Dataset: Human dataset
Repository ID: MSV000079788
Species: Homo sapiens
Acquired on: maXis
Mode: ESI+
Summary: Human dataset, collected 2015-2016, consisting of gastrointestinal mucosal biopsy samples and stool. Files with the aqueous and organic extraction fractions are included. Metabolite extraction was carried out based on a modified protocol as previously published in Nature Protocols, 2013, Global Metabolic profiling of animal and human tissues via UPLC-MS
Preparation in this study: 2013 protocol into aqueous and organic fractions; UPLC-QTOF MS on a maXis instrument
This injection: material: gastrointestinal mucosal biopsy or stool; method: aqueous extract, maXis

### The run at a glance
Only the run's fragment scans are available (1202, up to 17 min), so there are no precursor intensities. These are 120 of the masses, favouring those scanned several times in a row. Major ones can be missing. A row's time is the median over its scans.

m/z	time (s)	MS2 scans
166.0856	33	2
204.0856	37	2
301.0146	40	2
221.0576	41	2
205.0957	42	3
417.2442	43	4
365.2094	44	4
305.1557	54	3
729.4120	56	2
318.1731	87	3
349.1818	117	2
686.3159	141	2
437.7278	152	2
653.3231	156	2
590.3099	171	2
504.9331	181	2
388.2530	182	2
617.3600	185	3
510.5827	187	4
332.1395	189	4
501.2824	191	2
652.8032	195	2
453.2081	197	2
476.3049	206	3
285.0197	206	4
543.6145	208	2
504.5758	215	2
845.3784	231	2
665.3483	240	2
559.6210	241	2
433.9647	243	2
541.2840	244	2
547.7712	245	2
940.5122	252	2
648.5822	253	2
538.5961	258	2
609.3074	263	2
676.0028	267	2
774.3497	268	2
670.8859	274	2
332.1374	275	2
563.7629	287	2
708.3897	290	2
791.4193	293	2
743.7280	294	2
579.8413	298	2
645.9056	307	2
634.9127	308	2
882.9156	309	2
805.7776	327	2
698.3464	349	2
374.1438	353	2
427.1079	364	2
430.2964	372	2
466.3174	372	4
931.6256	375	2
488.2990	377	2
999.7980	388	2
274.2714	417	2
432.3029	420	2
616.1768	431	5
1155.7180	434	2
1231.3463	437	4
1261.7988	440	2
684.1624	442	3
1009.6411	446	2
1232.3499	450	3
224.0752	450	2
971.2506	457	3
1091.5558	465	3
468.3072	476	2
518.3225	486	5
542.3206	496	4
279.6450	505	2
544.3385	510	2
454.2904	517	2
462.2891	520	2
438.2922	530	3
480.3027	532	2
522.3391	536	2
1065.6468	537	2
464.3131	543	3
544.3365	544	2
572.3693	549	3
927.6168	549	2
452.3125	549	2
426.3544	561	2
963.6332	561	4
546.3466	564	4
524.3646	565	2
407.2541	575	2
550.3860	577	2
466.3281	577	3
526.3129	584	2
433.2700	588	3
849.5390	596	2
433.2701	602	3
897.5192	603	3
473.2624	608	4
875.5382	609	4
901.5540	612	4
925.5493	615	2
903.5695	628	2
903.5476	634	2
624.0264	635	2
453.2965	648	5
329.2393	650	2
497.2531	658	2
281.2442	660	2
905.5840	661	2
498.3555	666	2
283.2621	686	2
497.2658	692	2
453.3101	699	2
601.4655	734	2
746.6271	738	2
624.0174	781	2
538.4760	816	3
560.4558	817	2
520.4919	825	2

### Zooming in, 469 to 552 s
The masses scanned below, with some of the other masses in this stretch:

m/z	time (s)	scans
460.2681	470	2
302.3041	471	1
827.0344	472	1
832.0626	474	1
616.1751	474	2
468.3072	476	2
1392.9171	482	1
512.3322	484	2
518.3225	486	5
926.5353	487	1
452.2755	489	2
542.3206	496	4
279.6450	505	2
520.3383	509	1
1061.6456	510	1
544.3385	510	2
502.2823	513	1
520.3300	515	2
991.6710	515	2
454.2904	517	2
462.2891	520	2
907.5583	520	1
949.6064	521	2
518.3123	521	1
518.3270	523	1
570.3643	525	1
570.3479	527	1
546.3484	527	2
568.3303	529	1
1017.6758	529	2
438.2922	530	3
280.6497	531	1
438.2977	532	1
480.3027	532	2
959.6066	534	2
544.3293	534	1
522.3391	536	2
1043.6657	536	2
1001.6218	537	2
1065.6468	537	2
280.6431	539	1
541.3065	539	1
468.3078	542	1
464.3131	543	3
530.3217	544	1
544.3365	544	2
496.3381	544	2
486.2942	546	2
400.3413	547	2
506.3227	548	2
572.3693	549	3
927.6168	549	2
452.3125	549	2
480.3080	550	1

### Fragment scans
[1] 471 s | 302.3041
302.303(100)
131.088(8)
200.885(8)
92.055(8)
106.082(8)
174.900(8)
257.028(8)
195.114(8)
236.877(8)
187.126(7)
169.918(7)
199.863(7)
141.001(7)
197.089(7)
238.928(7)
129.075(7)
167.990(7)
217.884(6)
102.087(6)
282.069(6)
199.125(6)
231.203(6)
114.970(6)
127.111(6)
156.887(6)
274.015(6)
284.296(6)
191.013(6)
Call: Best ion formula, uncertain: C18H40NO2+.

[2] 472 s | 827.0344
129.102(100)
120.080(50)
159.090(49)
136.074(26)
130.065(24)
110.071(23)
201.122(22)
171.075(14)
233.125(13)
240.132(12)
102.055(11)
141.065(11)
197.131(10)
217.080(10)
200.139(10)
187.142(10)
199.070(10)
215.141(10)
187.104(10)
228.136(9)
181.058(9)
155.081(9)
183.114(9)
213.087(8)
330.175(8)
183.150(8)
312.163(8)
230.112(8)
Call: By mass alone: 130.065 C9H8N+, 102.055 C4H8NO2+. Often a marker: 130.065 (indole methylene); isomers are possible.

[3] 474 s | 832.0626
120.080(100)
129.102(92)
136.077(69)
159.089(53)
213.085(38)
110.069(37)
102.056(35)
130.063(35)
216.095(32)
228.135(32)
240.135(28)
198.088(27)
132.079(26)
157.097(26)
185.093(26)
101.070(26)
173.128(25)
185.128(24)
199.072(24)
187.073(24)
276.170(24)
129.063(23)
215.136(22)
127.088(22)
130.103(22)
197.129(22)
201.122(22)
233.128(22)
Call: By mass alone: 101.070 C4H9N2O+.

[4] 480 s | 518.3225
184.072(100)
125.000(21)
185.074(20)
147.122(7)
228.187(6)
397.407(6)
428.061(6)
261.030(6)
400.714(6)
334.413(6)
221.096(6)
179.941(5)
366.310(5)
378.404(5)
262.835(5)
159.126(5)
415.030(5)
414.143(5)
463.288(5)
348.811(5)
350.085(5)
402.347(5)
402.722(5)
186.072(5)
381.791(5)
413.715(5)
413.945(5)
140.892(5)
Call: A weak lead: LPC 18:3, C26H48NO7P, [M+H]+. Confidence 0.60.
Peak assignments: 366.310: C19H45NO3P+; 221.096: C16H13O+; 184.072: C5H15NO4P+; 125.000: C2H6O4P+

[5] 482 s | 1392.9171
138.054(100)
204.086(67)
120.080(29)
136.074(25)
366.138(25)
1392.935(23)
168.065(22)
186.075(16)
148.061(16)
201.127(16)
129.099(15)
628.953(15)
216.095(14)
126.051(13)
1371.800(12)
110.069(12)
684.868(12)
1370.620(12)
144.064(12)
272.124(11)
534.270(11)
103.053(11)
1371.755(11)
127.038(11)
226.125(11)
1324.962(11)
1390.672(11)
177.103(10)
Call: By mass alone: 103.053 C8H7+.

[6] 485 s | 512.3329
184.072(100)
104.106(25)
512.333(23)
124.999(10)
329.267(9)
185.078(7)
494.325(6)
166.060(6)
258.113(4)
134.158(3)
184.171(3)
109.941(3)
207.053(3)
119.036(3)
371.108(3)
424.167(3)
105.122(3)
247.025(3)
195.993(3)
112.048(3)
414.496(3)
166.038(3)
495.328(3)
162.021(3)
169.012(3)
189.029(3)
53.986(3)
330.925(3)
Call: Likely formula C24H50NO8P ([M+H]+, ion C24H51NO8P+). Confidence 0.77. Likely class: Glycerophospholipids.
Peak assignments: 512.333: C24H51NO8P+ (precursor); 494.325: C24H49NO7P+; 329.267: C19H37O4+; 184.072: C5H15NO4P+; 124.999: C2H6O4P+; 104.106: C5H14NO+

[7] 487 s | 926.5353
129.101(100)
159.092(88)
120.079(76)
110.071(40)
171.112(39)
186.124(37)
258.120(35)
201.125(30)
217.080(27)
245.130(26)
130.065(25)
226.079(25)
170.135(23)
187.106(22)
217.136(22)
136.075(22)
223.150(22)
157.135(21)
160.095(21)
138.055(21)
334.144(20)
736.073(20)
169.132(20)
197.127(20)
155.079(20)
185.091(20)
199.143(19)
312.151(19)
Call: By mass alone: 138.055 C7H8NO2+, 130.065 C9H8N+. Often a marker: 130.065 (indole methylene); isomers are possible.

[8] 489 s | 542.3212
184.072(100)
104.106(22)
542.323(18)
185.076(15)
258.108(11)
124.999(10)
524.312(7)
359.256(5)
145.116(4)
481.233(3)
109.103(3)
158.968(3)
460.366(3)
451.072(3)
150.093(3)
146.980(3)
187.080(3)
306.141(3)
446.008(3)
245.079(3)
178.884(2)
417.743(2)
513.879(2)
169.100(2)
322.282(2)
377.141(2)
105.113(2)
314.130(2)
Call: Likely the lipid LPC 20:5 (C28H48NO7P, [M+H]+). Confidence 0.78.
Peak assignments: 542.323: C28H49NO7P+ (precursor); 524.312: C28H47NO6P+; 359.256: C23H35O3+; 258.108: C8H21NO6P+; 184.072: C5H15NO4P+; 124.999: C2H6O4P+; 104.106: C5H14NO+

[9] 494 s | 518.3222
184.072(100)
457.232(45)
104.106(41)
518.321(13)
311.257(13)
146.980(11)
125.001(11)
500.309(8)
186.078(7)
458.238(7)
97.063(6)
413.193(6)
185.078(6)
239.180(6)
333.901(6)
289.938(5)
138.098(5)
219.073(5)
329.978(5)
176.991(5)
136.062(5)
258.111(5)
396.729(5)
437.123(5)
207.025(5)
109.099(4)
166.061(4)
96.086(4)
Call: Likely the lipid LPC 18:3 (C26H48NO7P, [M+H]+). Confidence 0.73.
Peak assignments: 518.321: C26H49NO7P+ (precursor); 500.309: C26H47NO6P+; 311.257: C19H35O3+; 258.111: C15H16NO3+; 184.072: C5H15NO4P+; 166.061: C5H13NO3P+; 109.099: C8H13+; 104.106: C5H14NO+; 97.063: C6H9O+

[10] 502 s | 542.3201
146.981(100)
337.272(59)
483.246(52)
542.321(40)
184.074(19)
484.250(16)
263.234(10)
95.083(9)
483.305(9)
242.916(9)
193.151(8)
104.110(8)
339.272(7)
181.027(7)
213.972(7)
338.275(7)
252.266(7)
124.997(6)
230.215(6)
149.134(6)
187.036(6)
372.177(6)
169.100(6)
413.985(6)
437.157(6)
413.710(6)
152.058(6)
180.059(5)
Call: A weak lead: LPC 18:2, C26H50NO7P, [M+Na]+. Confidence 0.59.
Peak assignments: 542.321: C26H50NNaO7P+ (precursor); 483.246: C23H41NaO7P+; 252.266: C17H34N+; 169.100: C13H13+; 146.981: C2H5NaO4P+

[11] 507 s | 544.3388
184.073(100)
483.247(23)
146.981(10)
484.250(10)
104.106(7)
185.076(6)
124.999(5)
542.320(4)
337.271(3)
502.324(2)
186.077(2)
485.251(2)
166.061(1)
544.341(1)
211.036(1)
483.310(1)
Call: A weak lead: LPC 20:4, C28H50NO7P, [M+H]+. Confidence 0.57.
Peak assignments: 544.341: C28H51NO7P+ (precursor); 184.073: C5H15NO4P+; 124.999: C2H6O4P+; 104.106: C5H14NO+

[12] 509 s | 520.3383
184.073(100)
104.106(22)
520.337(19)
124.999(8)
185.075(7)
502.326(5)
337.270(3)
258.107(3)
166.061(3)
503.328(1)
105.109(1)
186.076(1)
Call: [M+H]+ of LPC 18:2, C26H50NO7P (rule-based lipid annotation). Double-bond position and branching are not determined.
Peak assignments: 520.337: C26H51NO7P+ (precursor); 502.326: C26H49NO6P+; 184.073: C5H15NO4P+; 124.999: C2H6O4P+; 104.106: C5H14NO+

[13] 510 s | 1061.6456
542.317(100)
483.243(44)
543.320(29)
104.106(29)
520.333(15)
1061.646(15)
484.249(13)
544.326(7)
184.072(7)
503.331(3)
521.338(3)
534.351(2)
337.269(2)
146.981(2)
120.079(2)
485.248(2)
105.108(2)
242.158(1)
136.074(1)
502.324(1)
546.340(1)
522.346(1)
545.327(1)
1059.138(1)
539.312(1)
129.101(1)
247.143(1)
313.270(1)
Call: Elutes with scan 12, and together they fit one molecule, C26H50NO7P, as [M+H]+ there and [2M+Na]+ here. That would make the ion C52H100N2NaO14P2+.

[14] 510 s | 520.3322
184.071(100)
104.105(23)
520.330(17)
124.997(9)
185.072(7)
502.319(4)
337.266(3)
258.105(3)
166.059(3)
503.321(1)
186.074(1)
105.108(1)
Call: Best ion formula, uncertain: C24H50NNaO7P+. The selected precursor is its M+2 isotope peak. Confidence 0.59.

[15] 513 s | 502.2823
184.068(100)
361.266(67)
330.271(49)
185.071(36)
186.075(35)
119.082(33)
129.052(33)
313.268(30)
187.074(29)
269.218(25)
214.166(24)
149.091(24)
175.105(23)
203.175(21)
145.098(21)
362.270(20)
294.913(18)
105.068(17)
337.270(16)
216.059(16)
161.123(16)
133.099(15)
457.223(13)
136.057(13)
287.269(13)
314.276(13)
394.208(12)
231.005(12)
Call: Neutral losses: C2H7N to 457.223.

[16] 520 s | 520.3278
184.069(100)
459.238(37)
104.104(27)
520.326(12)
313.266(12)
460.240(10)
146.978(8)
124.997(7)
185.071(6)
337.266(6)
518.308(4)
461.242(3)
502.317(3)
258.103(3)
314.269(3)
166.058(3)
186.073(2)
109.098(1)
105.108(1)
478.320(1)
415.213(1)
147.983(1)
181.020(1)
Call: Best ion formula, uncertain: C24H50NNaO7P+. The selected precursor is its M+2 isotope peak. Confidence 0.54.

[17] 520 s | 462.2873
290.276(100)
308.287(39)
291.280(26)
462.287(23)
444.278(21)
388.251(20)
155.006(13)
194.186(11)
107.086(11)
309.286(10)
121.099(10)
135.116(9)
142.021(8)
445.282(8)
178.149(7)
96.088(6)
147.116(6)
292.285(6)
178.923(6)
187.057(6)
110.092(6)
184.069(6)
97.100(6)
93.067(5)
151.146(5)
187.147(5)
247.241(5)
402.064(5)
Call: By mass alone: 147.116 C11H15+, 135.116 C10H15+, 97.100 C7H13+.

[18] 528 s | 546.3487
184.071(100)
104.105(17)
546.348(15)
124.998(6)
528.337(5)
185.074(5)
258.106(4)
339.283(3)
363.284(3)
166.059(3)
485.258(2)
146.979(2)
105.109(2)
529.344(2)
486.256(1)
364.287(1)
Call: A weak lead: LPC 20:3, C28H52NO7P, [M+H]+. Confidence 0.52.
Peak assignments: 546.348: C28H53NO7P+ (precursor); 528.337: C28H51NO6P+; 184.071: C5H15NO4P+; 124.998: C2H6O4P+; 104.105: C5H14NO+

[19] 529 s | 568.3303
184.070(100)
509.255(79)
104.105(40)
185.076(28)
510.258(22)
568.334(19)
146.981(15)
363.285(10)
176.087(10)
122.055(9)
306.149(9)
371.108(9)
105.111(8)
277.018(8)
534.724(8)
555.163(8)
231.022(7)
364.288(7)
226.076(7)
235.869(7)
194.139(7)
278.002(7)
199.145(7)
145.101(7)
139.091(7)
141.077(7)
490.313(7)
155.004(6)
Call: Appears at about the same time as scan 18, and the two masses fit one molecule, C28H52NO7P, as [M+H]+ there and [M+Na]+ here. From this scan alone: Neutral losses: C3H9N to 509.255. By mass alone: 145.101 C11H13+.

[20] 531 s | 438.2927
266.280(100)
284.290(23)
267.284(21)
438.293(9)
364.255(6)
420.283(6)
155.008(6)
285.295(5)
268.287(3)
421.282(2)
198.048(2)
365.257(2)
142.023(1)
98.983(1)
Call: Ion formula C21H45NO6P+; adduct and structure open. This scan alone may not settle the call.

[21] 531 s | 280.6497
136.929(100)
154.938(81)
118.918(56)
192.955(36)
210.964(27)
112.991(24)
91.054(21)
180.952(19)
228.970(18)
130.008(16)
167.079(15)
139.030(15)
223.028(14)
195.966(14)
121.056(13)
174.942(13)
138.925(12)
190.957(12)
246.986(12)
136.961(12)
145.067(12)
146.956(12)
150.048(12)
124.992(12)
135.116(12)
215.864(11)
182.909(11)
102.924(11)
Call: No annotation.

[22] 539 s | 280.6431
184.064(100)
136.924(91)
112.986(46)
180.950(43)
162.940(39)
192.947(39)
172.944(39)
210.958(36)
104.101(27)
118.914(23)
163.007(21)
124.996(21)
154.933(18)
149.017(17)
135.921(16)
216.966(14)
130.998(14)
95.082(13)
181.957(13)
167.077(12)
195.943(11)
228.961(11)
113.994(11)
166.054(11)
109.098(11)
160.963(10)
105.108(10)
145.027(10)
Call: No confident match or formula.

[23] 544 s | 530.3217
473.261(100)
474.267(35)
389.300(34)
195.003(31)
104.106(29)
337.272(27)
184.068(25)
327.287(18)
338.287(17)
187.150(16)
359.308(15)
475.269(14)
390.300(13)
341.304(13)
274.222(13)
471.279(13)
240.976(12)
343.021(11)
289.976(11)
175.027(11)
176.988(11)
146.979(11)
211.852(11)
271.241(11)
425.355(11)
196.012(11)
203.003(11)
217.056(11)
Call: Best ion formula, uncertain: C27H49NO7P+. This scan alone may not settle the call. Confidence 0.76.
Peak assignments: 473.261: C24H42O7P+; 389.300: C25H41O3+; 341.304: C21H41O3+; 337.272: C21H37O3+; 327.287: C20H39O3+; 271.241: C20H31+; 195.003: C5H8O6P+; 104.106: C5H14NO+

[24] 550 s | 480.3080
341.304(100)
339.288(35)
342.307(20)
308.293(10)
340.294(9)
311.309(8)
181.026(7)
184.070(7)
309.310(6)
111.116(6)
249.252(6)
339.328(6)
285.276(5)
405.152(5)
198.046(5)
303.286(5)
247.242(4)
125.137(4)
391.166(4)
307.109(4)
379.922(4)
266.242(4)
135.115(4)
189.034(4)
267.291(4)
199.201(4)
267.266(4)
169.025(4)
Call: Best ion formula, uncertain: C23H47NO7P+. Confidence 0.89. Likely class: Glycerophospholipids.
Peak assignments: 341.304: C21H41O3+; 339.288: C21H39O3+; 308.293: C20H38NO+; 303.286: C18H39O3+; 285.276: C18H37O2+; 247.242: C18H31+; 181.026: C5H10O5P+; 111.116: C8H15+

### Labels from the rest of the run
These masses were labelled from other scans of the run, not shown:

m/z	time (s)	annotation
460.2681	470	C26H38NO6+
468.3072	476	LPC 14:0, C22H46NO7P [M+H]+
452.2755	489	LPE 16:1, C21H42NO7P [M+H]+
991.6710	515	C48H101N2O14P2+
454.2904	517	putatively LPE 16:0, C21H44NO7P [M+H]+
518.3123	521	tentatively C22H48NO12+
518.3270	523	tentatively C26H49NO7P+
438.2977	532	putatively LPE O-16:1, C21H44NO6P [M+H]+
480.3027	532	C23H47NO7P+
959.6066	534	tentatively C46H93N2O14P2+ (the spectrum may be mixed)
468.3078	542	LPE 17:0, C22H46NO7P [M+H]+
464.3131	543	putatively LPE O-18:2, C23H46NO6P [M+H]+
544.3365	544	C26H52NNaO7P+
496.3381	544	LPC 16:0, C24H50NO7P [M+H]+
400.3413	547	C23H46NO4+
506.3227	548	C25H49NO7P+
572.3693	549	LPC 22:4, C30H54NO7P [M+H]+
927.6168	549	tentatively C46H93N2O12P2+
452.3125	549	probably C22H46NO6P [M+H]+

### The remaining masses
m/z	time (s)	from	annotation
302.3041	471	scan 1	tentatively C18H40NO2+
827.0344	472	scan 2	unassigned
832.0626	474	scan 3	unassigned
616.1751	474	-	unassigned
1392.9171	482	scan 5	unassigned
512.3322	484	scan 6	probably C24H50NO8P [M+H]+
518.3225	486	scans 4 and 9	likely LPC 18:3, C26H48NO7P [M+H]+
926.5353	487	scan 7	unassigned
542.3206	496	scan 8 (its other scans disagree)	likely LPC 20:5, C28H48NO7P [M+H]+
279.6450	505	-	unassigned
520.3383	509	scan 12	LPC 18:2, C26H50NO7P [M+H]+
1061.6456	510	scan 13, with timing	probably [2M+Na]+ of the molecule that gives 520.3383 (LPC 18:2)
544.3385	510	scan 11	tentatively LPC 20:4, C28H50NO7P [M+H]+
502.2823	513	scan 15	unassigned
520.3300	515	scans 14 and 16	perhaps an isotope peak of C24H50NNaO7P+
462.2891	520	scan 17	unassigned
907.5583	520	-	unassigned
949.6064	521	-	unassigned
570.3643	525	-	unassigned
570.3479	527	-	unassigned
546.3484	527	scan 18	tentatively LPC 20:3, C28H52NO7P [M+H]+
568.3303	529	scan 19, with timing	probably [M+Na]+ of the molecule that gives 546.3484 (tentatively LPC 20:3)
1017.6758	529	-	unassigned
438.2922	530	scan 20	probably C21H45NO6P+
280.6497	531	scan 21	unassigned
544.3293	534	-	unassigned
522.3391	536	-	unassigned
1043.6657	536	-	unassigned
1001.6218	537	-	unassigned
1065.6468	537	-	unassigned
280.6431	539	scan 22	unassigned
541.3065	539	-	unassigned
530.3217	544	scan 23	tentatively C27H49NO7P+
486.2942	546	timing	probably [M+Na]+ of the molecule that gives 464.3131 (putatively LPE O-18:2)
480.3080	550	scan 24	tentatively C23H47NO7P+

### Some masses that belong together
- At 509 s, 2 masses probably come from one molecule, LPC 18:2 (C26H50NO7P): 520.3383 [M+H]+ and 1061.6456 [2M+Na]+.
- At 527 s, 2 masses probably come from one molecule, tentatively LPC 20:3 (C28H52NO7P): 546.3484 [M+H]+ and 568.3303 [M+Na]+.
- At 543 s, 2 masses probably come from one molecule, putatively LPE O-18:2 (C23H46NO6P): 464.3131 [M+H]+ and 486.2942 [M+Na]+.